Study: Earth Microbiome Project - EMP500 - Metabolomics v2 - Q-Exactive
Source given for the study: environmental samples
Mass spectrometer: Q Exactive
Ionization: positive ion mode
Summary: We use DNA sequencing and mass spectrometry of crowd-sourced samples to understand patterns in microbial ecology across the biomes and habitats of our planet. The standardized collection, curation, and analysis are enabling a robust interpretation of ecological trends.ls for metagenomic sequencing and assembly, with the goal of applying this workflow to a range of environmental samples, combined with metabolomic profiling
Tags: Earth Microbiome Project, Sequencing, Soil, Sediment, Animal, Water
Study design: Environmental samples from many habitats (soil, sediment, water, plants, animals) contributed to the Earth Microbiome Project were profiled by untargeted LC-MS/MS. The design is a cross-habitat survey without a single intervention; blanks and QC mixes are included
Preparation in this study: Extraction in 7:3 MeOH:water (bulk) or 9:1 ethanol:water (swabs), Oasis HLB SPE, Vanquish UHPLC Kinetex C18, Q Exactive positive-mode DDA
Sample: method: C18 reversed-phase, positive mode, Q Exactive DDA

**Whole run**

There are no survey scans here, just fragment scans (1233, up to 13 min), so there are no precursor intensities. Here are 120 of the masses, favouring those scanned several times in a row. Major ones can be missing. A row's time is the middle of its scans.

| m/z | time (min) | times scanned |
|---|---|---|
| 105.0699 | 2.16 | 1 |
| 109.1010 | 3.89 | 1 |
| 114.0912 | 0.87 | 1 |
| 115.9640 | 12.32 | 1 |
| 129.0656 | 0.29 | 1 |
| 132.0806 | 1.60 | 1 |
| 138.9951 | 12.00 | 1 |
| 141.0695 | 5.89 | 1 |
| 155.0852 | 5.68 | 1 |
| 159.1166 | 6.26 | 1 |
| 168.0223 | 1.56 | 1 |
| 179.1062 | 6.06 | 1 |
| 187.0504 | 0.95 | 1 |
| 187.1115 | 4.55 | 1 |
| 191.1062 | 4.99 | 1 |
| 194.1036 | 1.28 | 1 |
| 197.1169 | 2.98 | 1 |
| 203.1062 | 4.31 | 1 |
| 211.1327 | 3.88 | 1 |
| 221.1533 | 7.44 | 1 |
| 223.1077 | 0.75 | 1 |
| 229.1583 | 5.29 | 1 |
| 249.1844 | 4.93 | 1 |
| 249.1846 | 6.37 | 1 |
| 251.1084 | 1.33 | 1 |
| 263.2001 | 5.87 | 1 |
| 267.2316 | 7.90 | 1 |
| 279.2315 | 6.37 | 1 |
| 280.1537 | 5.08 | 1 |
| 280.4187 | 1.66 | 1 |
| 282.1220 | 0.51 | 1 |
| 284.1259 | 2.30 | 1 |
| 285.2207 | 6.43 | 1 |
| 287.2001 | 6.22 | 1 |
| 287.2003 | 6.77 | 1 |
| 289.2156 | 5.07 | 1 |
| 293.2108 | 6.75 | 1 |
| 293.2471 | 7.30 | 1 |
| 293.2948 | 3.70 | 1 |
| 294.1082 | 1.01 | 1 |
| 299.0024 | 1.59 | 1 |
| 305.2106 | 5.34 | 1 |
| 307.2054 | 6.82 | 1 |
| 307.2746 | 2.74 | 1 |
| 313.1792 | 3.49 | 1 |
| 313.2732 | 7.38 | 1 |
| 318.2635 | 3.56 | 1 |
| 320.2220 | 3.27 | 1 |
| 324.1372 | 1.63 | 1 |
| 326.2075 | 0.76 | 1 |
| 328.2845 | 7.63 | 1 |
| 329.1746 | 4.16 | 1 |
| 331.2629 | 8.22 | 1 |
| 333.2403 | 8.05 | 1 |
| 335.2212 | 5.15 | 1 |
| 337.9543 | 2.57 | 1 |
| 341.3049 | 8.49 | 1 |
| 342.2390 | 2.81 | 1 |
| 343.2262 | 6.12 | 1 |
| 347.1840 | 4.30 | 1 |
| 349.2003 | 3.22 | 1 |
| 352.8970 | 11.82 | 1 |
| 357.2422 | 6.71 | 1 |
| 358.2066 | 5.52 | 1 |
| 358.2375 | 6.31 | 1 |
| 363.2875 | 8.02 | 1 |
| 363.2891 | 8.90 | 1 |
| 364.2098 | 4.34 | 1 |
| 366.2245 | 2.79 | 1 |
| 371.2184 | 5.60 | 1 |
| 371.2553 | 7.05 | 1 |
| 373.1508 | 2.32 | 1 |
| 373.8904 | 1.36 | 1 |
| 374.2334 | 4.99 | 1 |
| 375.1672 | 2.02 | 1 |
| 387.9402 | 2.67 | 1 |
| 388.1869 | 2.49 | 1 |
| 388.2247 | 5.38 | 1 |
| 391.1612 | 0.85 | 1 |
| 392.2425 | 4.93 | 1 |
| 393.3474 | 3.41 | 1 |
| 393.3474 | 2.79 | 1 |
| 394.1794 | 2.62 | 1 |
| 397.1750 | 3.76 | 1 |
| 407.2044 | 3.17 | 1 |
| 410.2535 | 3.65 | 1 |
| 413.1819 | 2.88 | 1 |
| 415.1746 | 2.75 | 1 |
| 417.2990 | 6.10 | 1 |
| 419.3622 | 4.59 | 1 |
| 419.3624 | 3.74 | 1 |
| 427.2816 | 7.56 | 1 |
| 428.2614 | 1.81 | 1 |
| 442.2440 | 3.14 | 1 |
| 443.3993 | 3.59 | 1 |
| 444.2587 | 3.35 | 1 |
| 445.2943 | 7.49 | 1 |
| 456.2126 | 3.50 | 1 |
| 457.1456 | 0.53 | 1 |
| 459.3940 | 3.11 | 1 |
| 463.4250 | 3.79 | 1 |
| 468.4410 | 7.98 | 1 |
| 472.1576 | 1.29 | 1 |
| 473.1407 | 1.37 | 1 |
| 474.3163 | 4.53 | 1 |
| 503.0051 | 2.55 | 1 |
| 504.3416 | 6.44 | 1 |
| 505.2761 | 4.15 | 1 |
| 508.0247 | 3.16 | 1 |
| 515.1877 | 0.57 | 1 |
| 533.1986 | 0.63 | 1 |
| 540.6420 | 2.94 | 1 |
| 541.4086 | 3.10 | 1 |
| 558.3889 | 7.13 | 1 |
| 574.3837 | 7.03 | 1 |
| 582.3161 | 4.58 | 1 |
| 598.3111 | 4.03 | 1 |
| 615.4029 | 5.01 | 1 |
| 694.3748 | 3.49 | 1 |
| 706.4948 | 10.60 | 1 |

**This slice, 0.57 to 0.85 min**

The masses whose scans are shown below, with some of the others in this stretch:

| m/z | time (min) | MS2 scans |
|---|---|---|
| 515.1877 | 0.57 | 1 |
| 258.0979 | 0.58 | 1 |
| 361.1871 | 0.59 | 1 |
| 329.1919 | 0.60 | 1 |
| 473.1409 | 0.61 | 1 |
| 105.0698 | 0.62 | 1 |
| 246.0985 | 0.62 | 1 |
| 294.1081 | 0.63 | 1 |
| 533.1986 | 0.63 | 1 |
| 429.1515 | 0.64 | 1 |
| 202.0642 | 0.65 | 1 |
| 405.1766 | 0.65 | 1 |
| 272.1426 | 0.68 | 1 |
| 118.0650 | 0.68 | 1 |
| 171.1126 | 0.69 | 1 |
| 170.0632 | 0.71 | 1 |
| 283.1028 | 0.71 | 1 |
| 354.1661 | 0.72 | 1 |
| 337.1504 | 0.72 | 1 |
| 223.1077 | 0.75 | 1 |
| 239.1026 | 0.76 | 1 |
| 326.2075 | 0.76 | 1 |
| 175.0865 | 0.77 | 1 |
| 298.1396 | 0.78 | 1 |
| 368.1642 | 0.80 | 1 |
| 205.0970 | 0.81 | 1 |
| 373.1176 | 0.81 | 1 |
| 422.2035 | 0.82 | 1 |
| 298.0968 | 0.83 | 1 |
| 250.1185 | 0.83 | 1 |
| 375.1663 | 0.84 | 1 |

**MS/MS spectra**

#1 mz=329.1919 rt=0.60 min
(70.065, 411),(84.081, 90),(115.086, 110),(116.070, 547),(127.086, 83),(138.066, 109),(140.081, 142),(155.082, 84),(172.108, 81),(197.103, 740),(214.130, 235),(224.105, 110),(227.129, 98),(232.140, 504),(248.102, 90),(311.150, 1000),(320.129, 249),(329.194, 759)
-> Ion C13H25N6O4+, likely [M+H]+ of C13H24N6O4; structure open. Estimated probability 0.93. Class: Polypeptides.
Peak assignments: 70.065 C4H8N+; 84.081 C5H10N+; 115.086 C5H11N2O+; 116.070 C5H10NO2+; 127.086 C6H11N2O+; 138.066 C6H8N3O+; 140.081 C6H10N3O+; 155.082 C7H11N2O2+; 172.108 C7H14N3O2+; 197.103 C8H13N4O2+; 214.130 C8H16N5O2+; 232.140 C8H18N5O3+ (C5H7NO lost); 329.194 precursor

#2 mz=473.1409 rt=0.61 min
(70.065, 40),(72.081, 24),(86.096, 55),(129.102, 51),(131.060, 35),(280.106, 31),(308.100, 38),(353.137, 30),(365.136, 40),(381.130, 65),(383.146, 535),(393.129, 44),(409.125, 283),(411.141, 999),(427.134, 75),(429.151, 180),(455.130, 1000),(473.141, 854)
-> Ion formula probably C22H26NaO10+. Estimated probability 0.53.
Peak assignments: 381.130 C20H22NaO6+ (C2H4O4 lost); 383.146 C20H24NaO6+ (C2H2O4 lost); 409.125 C21H22NaO7+ (CH2O2 + H2O lost); 411.141 C21H24NaO7+ (CH2O3 lost); 429.151 C21H26NaO8+ (CO2 lost); 455.130 C22H24NaO9+ (H2O lost); 473.141 precursor

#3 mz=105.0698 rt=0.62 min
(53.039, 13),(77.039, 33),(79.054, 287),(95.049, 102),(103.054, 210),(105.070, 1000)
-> The ion is C8H9+. Estimated probability 1.00.
Peak assignments: 53.039 C4H5+ (C4H4 lost); 77.039 C6H5+ (C2H4 lost); 79.054 C6H7+ (C2H2 lost); 105.070 precursor

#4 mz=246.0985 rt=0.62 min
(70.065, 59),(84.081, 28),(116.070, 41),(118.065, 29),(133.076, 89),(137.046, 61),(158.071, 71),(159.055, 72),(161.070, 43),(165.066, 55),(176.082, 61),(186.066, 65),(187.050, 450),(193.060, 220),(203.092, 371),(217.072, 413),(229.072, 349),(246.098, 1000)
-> Tentatively N=C1NC(=O)C(=C2CCNC(=O)c3[nH]ccc32)N1 (C11H11N5O2, [M+H]+). Estimated probability 0.59.
Structure candidates for C11H11N5O2 [M+H]+, most likely first: N=C1NC(=O)C(=C2CCNC(=O)c3[nH]ccc32)N1 0.59; NC1=NC(=C2CNC(=O)c3[nH]ccc3C2)C(=O)N1 0.06; not listed 0.35
Peak assignments: 70.065 C4H8N+; 118.065 C8H8N+; 133.076 C8H9N2+; 137.046 C5H5N4O+; 158.071 C9H8N3+ (C2H4N2O2 lost); 159.055 C9H7N2O+ (C2H5N3O lost); 161.070 C9H9N2O+ (C2H3N3O lost); 165.066 C8H9N2O2+ (C3H3N3 lost); 176.082 C9H10N3O+ (C2H2N2O lost); 186.066 C10H8N3O+ (CH4N2O lost); 187.050 C10H7N2O2+ (CH5N3 lost); 203.092 C10H11N4O+ (HNCO lost); 217.072 C10H9N4O2+ (CH3N lost); 229.072 C11H9N4O2+ (NH3 lost); 246.098 precursor

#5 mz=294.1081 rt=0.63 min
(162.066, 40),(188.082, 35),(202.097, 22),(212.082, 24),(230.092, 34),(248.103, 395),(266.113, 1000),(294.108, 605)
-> The ion is C13H16N3O5+. Estimated probability 1.00.
Peak assignments: 162.066 C8H8N3O+; 248.103 C12H14N3O3+ (CH2O2 lost); 266.113 C12H16N3O4+ (CO lost); 294.108 precursor

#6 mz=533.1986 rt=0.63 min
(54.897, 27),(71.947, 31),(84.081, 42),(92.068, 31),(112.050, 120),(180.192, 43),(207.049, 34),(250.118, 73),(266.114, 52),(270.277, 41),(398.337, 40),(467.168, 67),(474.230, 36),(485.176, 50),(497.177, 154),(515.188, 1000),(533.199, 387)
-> The ion is C25H34NaO11+. Estimated probability 0.95.
Peak assignments: 515.188 C25H32NaO10+ (H2O lost); 533.199 precursor

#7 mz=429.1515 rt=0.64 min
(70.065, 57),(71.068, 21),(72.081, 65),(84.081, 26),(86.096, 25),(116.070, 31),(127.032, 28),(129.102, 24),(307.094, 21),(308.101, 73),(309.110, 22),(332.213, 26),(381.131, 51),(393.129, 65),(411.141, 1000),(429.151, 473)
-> Mass differences fit H2O to 411.141. Low-mass fragments fit 72.081 C4H10N+, 70.065 C4H8N+. No confident formula. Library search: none.

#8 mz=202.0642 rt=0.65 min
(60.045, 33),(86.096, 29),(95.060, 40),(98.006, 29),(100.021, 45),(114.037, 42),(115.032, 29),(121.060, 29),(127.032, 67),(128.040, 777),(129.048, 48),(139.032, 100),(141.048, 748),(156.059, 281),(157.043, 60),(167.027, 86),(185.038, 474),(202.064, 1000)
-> Tentatively Ovothiol A, Cn1cnc(S)c1CC(N)C(=O)O (C7H11N3O2S, [M+H]+). Estimated probability 0.54.
Structure candidates for C7H11N3O2S [M+H]+, most likely first: Ovothiol A, Cn1cnc(S)c1CC(N)C(=O)O 0.54; Cn1cnc(CC(N)C(=O)O)c1S 0.09; Cn1c(CC(N)C(=O)O)c[nH]c1=S 0.05; not listed 0.32
Peak assignments: 60.045 C2H6NO+; 95.060 C5H7N2+; 100.021 C4H6NS+; 114.037 C5H8NS+ (C2H4N2O2 lost); 127.032 C5H7N2S+ (C2H5NO2 lost); 129.048 C5H9N2S+ (C2H3NO2 lost); 139.032 C6H7N2S+ (CH5NO2 lost); 141.048 C6H9N2S+ (CH3NO2 lost); 156.059 C6H10N3S+ (CH2O2 lost); 157.043 C6H9N2OS+ (CH3NO lost); 167.027 C7H7N2OS+ (H2O + NH3 lost); 185.038 C7H9N2O2S+ (NH3 lost); 202.064 precursor

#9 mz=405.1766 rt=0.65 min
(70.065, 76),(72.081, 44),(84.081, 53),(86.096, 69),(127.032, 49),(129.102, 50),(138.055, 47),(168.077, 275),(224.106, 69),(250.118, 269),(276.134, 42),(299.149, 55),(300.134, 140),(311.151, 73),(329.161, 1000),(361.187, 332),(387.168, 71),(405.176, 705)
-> Ion formula probably C19H25N4O6+. Estimated probability 0.75.
Peak assignments: 70.065 C4H8N+; 72.081 C4H10N+; 84.081 C5H10N+; 86.096 C5H12N+; 129.102 C6H13N2O+; 138.055 C7H8NO2+; 168.077 C7H10N3O2+; 250.118 C12H16N3O3+; 276.134 C14H18N3O3+; 300.134 C16H18N3O3+; 311.151 C17H19N4O2+ (C2H6O4 lost); 329.161 C17H21N4O3+ (C2H4O3 lost); 361.187 C18H25N4O4+ (CO2 lost); 405.176 precursor

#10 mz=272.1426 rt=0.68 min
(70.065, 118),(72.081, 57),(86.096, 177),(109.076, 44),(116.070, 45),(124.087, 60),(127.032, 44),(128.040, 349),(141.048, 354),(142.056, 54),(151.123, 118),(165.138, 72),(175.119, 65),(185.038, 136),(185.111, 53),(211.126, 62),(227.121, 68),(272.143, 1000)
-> Best formula C12H21N3O2S as [M+H]+; not identified further.
Peak assignments: 70.065 C4H8N+; 72.081 C4H10N+; 86.096 C5H12N+; 109.076 C6H9N2+; 116.070 C5H10NO2+; 124.087 C6H10N3+; 127.032 C5H7N2S+; 141.048 C6H9N2S+; 151.123 C9H15N2+; 165.138 C10H17N2+; 185.038 C7H9N2O2S+ (C5H13N lost); 185.111 C9H17N2S+ (C3H5NO2 lost); 211.126 C11H19N2S+ (CH3NO2 lost); 227.121 C11H19N2OS+ (CH3NO lost); 272.143 precursor

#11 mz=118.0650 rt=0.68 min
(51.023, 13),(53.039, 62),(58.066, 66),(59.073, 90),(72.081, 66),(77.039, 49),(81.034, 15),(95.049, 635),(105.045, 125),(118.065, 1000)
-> Ion formula probably C8H8N+.

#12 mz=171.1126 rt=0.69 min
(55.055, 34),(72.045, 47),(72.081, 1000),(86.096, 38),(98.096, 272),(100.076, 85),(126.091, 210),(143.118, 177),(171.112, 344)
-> The ion is C8H15N2O2+. Estimated probability 1.00. Class: Carboxylic acids and derivatives.
Peak assignments: 72.045 C3H6NO+ (C5H9NO lost); 72.081 C4H10N+ (C4H5NO2 lost); 98.096 C6H12N+ (C2H3NO2 lost); 100.076 C5H10NO+ (C3H5NO lost); 126.091 C7H12NO+ (CH3NO lost); 143.118 C7H15N2O+ (CO lost); 171.112 precursor

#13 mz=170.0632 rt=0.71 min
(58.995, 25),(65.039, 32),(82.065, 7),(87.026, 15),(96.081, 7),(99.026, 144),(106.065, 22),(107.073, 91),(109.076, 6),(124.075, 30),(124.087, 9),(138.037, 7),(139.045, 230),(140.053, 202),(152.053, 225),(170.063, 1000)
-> The ion is C8H12NOS+. Estimated probability 1.00.
Peak assignments: 58.995 C2H3S+; 65.039 C5H5+; 87.026 C4H7S+ (C4H5NO lost); 99.026 C5H7S+ (C3H5NO lost); 106.065 C7H8N+ (CH4OS lost); 107.073 C7H9N+•; 124.075 C7H10NO+ (CH2S lost); 139.045 C7H9NS+•; 140.053 C7H10NS+ (CH2O lost); 152.053 C8H10NS+ (H2O lost); 170.063 precursor

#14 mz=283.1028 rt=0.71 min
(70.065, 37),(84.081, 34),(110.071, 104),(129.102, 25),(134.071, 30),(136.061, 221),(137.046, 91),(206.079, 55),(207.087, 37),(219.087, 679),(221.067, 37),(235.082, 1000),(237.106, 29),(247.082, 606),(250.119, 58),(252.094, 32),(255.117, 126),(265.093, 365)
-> Mass differences fit H2O to 265.093, 2 H2O to 247.082, CH2O2 + H2O to 219.087. Formula candidates: C11H15N4O5+ 0.75. Top candidate: [M+H]+ of C11H14N4O5. Assuming C11H15N4O5+: assigned product ions: 265.093 C11H13N4O4+, 247.082 C11H11N4O3+, 235.082 C10H11N4O3+, 219.087 C10H11N4O2+, 137.046 C5H5N4O+, 110.071 C5H8N3+. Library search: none.

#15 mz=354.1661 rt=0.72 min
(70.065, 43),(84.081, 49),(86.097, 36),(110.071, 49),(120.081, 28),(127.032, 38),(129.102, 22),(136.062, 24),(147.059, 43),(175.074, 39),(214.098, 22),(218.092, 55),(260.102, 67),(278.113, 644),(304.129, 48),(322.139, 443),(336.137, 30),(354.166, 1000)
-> Mass differences fit CH4O to 322.139. Low-mass fragments fit 110.071 C5H8N3+, 86.097 C5H12N+, 84.081 C5H10N+, 70.065 C4H8N+. Formula candidates: C16H24N3O6+ 0.09. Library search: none.

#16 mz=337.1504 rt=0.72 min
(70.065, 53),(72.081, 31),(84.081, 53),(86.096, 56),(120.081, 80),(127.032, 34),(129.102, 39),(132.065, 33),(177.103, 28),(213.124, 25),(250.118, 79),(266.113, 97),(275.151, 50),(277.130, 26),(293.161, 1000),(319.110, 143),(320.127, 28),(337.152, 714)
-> Ion C15H21N4O5+, likely [M+H]+ of C15H20N4O5; structure open. Estimated probability 0.80.
Peak assignments: 70.065 C4H8N+; 84.081 C5H10N+; 86.096 C5H12N+; 120.081 C8H10N+; 250.118 C12H16N3O3+ (C3H5NO2 lost); 266.113 C12H16N3O4+ (C3H5NO lost); 275.151 C14H19N4O2+ (CH2O3 lost); 293.161 C14H21N4O3+ (CO2 lost); 337.152 precursor

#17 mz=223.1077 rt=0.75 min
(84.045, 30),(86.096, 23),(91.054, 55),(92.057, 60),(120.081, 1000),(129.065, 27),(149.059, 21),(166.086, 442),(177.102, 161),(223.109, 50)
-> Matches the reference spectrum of Glycyl-L-phenylalanine. Formula C11H14N2O3, ion [M+H]+, structure NCC(=O)NC(Cc1ccccc1)C(=O)O.
Peak assignments: 120.081 C8H10N+ phenylalanine immonium; 149.059 C9H9O2+ (C2H6N2O lost); 166.086 C9H12NO2+ (C2H3NO lost); 177.102 C10H13N2O+ (CH2O2 lost); 223.109 precursor

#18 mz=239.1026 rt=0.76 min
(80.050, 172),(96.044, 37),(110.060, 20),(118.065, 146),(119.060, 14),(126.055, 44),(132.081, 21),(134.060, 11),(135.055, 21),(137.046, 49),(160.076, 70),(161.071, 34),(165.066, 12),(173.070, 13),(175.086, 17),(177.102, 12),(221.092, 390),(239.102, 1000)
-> The ion is C11H15N2O4+. Estimated probability 0.99.
Peak assignments: 80.050 C5H6N+; 96.044 C5H6NO+; 110.060 C6H8NO+; 118.065 C8H8N+; 126.055 C6H8NO2+; 132.081 C9H10N+; 135.055 C7H7N2O+; 160.076 C10H10NO+ (CH5NO3 lost); 161.071 C9H9N2O+ (C2H6O3 lost); 175.086 C10H11N2O+ (CH2O2 + H2O lost); 221.092 C11H13N2O3+ (H2O lost); 239.102 precursor

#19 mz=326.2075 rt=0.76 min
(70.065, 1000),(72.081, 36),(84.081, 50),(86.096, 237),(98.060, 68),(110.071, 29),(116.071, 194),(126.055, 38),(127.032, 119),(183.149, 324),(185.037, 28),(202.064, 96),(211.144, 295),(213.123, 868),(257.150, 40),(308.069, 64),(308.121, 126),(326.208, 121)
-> [M+H]+ of C16H27N3O4; a weak lead is Ile-Pro-Pro, CCC(C)C(N)C(=O)N1CCCC1C(=O)N1CCCC1C(=O)O or something close to it. Estimated probability 0.55.
Peak assignments: 70.065 C4H8N+; 84.081 C5H10N+; 86.096 C5H12N+; 98.060 C5H8NO+; 116.071 C5H10NO2+; 183.149 C10H19N2O+; 211.144 C11H19N2O2+; 213.123 C10H17N2O3+; 257.150 C12H21N2O4+ (C4H7N lost); 326.208 precursor

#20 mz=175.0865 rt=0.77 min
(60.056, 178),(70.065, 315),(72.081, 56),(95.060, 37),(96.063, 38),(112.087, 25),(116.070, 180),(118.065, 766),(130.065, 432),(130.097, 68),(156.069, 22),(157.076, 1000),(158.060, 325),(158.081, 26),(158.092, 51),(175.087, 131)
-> Tentatively 2-amino-1-(1H-indol-3-yl)ethanone, NCC(=O)c1c[nH]c2ccccc12 (C10H10N2O, [M+H]+). Estimated probability 0.67.
Structure candidates for C10H10N2O [M+H]+, most likely first: 2-amino-1-(1H-indol-3-yl)ethanone, NCC(=O)c1c[nH]c2ccccc12 0.67; not listed 0.33
Peak assignments: 70.065 C4H8N+; 118.065 C8H8N+ (C2H3NO lost); 130.065 C9H8N+ (CH3NO lost); 157.076 C10H9N2+ (H2O lost); 158.060 C10H8NO+ (NH3 lost); 175.087 precursor

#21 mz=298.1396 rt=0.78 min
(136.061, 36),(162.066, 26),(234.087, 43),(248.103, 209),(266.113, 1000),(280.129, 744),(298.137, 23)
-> Level 4: C13H19N3O5 | [M+H]+.
Peak assignments: 234.087 C11H12N3O3+; 248.103 C12H14N3O3+; 266.113 C12H16N3O4+ (CH4O lost); 280.129 C13H18N3O4+ (H2O lost); 298.137 precursor

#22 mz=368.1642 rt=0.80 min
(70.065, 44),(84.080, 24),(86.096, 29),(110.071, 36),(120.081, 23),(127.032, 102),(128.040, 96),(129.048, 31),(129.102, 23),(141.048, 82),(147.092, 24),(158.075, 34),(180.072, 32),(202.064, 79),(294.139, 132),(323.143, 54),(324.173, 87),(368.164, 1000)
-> Mass differences fit CH3NO to 323.143. Low-mass fragments fit 147.092 C9H11N2+, 129.102 C6H13N2O+, 120.081 C8H10N+, 110.071 C5H8N3+, 86.096 C5H12N+, 84.080 C5H10N+, 70.065 C4H8N+. Possible markers: 120.081 (phenylalanine immonium), 110.071 (histidine immonium), 86.096 (leucine or isoleucine immonium). No confident formula. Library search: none.

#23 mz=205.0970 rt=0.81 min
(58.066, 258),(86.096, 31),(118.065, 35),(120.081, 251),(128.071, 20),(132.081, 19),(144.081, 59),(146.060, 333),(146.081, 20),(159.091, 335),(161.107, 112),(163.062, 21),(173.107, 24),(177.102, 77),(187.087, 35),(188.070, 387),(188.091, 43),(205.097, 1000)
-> Ion C11H13N2O2+, likely [M+H]+ of C11H12N2O2; structure open. Estimated probability 0.85.
Structure candidates for C11H12N2O2 [M+H]+, most likely first: Tryptophan, NC(Cc1c[nH]c2ccccc12)C(=O)O 0.48; 2-(1H-indol-3-ylmethylamino)acetic acid, O=C(O)CNCc1c[nH]c2ccccc12 0.06; not listed 0.46
Peak assignments: 58.066 C3H8N+; 118.065 C8H8N+ (C3H5NO2 lost); 120.081 C8H10N+ (C3H3NO2 lost); 128.071 C6H10NO2+ (C5H3N lost); 132.081 C9H10N+ (C2H3NO2 lost); 144.081 C10H10N+ (CH3NO2 lost); 146.060 C9H8NO+ (C2H5NO lost); 159.091 C10H11N2+ (CH2O2 lost); 161.107 C10H13N2+ (CO2 lost); 177.102 C10H13N2O+ (CO lost); 187.087 C11H11N2O+ (H2O lost); 188.070 C11H10NO2+ (NH3 lost); 205.097 precursor

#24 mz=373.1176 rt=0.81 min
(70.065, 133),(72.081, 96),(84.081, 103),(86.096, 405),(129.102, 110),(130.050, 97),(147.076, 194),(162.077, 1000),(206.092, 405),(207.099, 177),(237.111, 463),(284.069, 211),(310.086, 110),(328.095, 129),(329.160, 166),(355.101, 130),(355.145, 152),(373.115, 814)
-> Mass differences fit CH3NO to 328.095. Low-mass fragments fit 162.077 C7H8N5+, 147.076 C5H11N2O3+, 130.050 C5H8NO3+, 129.102 C6H13N2O+, 86.096 C5H12N+, 84.081 C5H10N+, 72.081 C4H10N+, 70.065 C4H8N+. Possible markers: 86.096 (leucine or isoleucine immonium). No confident formula. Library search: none.

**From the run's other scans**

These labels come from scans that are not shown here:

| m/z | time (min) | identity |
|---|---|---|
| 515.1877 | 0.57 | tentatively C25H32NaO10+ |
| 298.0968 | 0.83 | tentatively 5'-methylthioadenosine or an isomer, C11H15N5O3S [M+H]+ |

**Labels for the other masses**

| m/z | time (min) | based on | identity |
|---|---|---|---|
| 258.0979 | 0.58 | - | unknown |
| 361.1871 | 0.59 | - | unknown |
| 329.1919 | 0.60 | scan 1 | probably C13H24N6O4 [M+H]+ |
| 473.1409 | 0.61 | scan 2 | tentatively C22H26NaO10+ |
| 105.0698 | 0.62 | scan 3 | C8H9+ |
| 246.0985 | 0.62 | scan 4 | tentatively N=C1NC(=O)C(=C2CCNC(=O)c3[nH]ccc32)N1, C11H11N5O2 [M+H]+ |
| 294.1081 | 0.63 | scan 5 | C13H16N3O5+ |
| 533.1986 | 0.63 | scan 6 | C25H34NaO11+ |
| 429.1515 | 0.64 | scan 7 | unknown |
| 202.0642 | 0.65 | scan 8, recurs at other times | tentatively Ovothiol A, C7H11N3O2S [M+H]+ (perhaps background, or a peak's tail) |
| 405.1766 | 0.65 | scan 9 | tentatively C19H25N4O6+ |
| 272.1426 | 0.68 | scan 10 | probably C12H21N3O2S [M+H]+ |
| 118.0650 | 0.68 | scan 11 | tentatively C8H8N+ |
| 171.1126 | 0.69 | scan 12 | C8H15N2O2+ |
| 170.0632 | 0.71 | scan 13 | C8H12NOS+ |
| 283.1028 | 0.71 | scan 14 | unknown |
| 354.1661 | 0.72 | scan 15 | unknown |
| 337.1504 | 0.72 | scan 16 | probably C15H20N4O5 [M+H]+ |
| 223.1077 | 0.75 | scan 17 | putatively Glycyl-L-phenylalanine, C11H14N2O3 [M+H]+ |
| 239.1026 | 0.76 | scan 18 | C11H15N2O4+ |
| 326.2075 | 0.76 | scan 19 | tentatively Ile-Pro-Pro or an isomer, C16H27N3O4 [M+H]+ |
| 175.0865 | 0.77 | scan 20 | tentatively 2-amino-1-(1H-indol-3-yl)ethanone, C10H10N2O [M+H]+ |
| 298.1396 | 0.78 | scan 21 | probably C13H19N3O5 [M+H]+ |
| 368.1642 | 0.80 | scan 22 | unknown |
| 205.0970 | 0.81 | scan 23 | probably C11H12N2O2 [M+H]+ |
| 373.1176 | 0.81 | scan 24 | unknown |
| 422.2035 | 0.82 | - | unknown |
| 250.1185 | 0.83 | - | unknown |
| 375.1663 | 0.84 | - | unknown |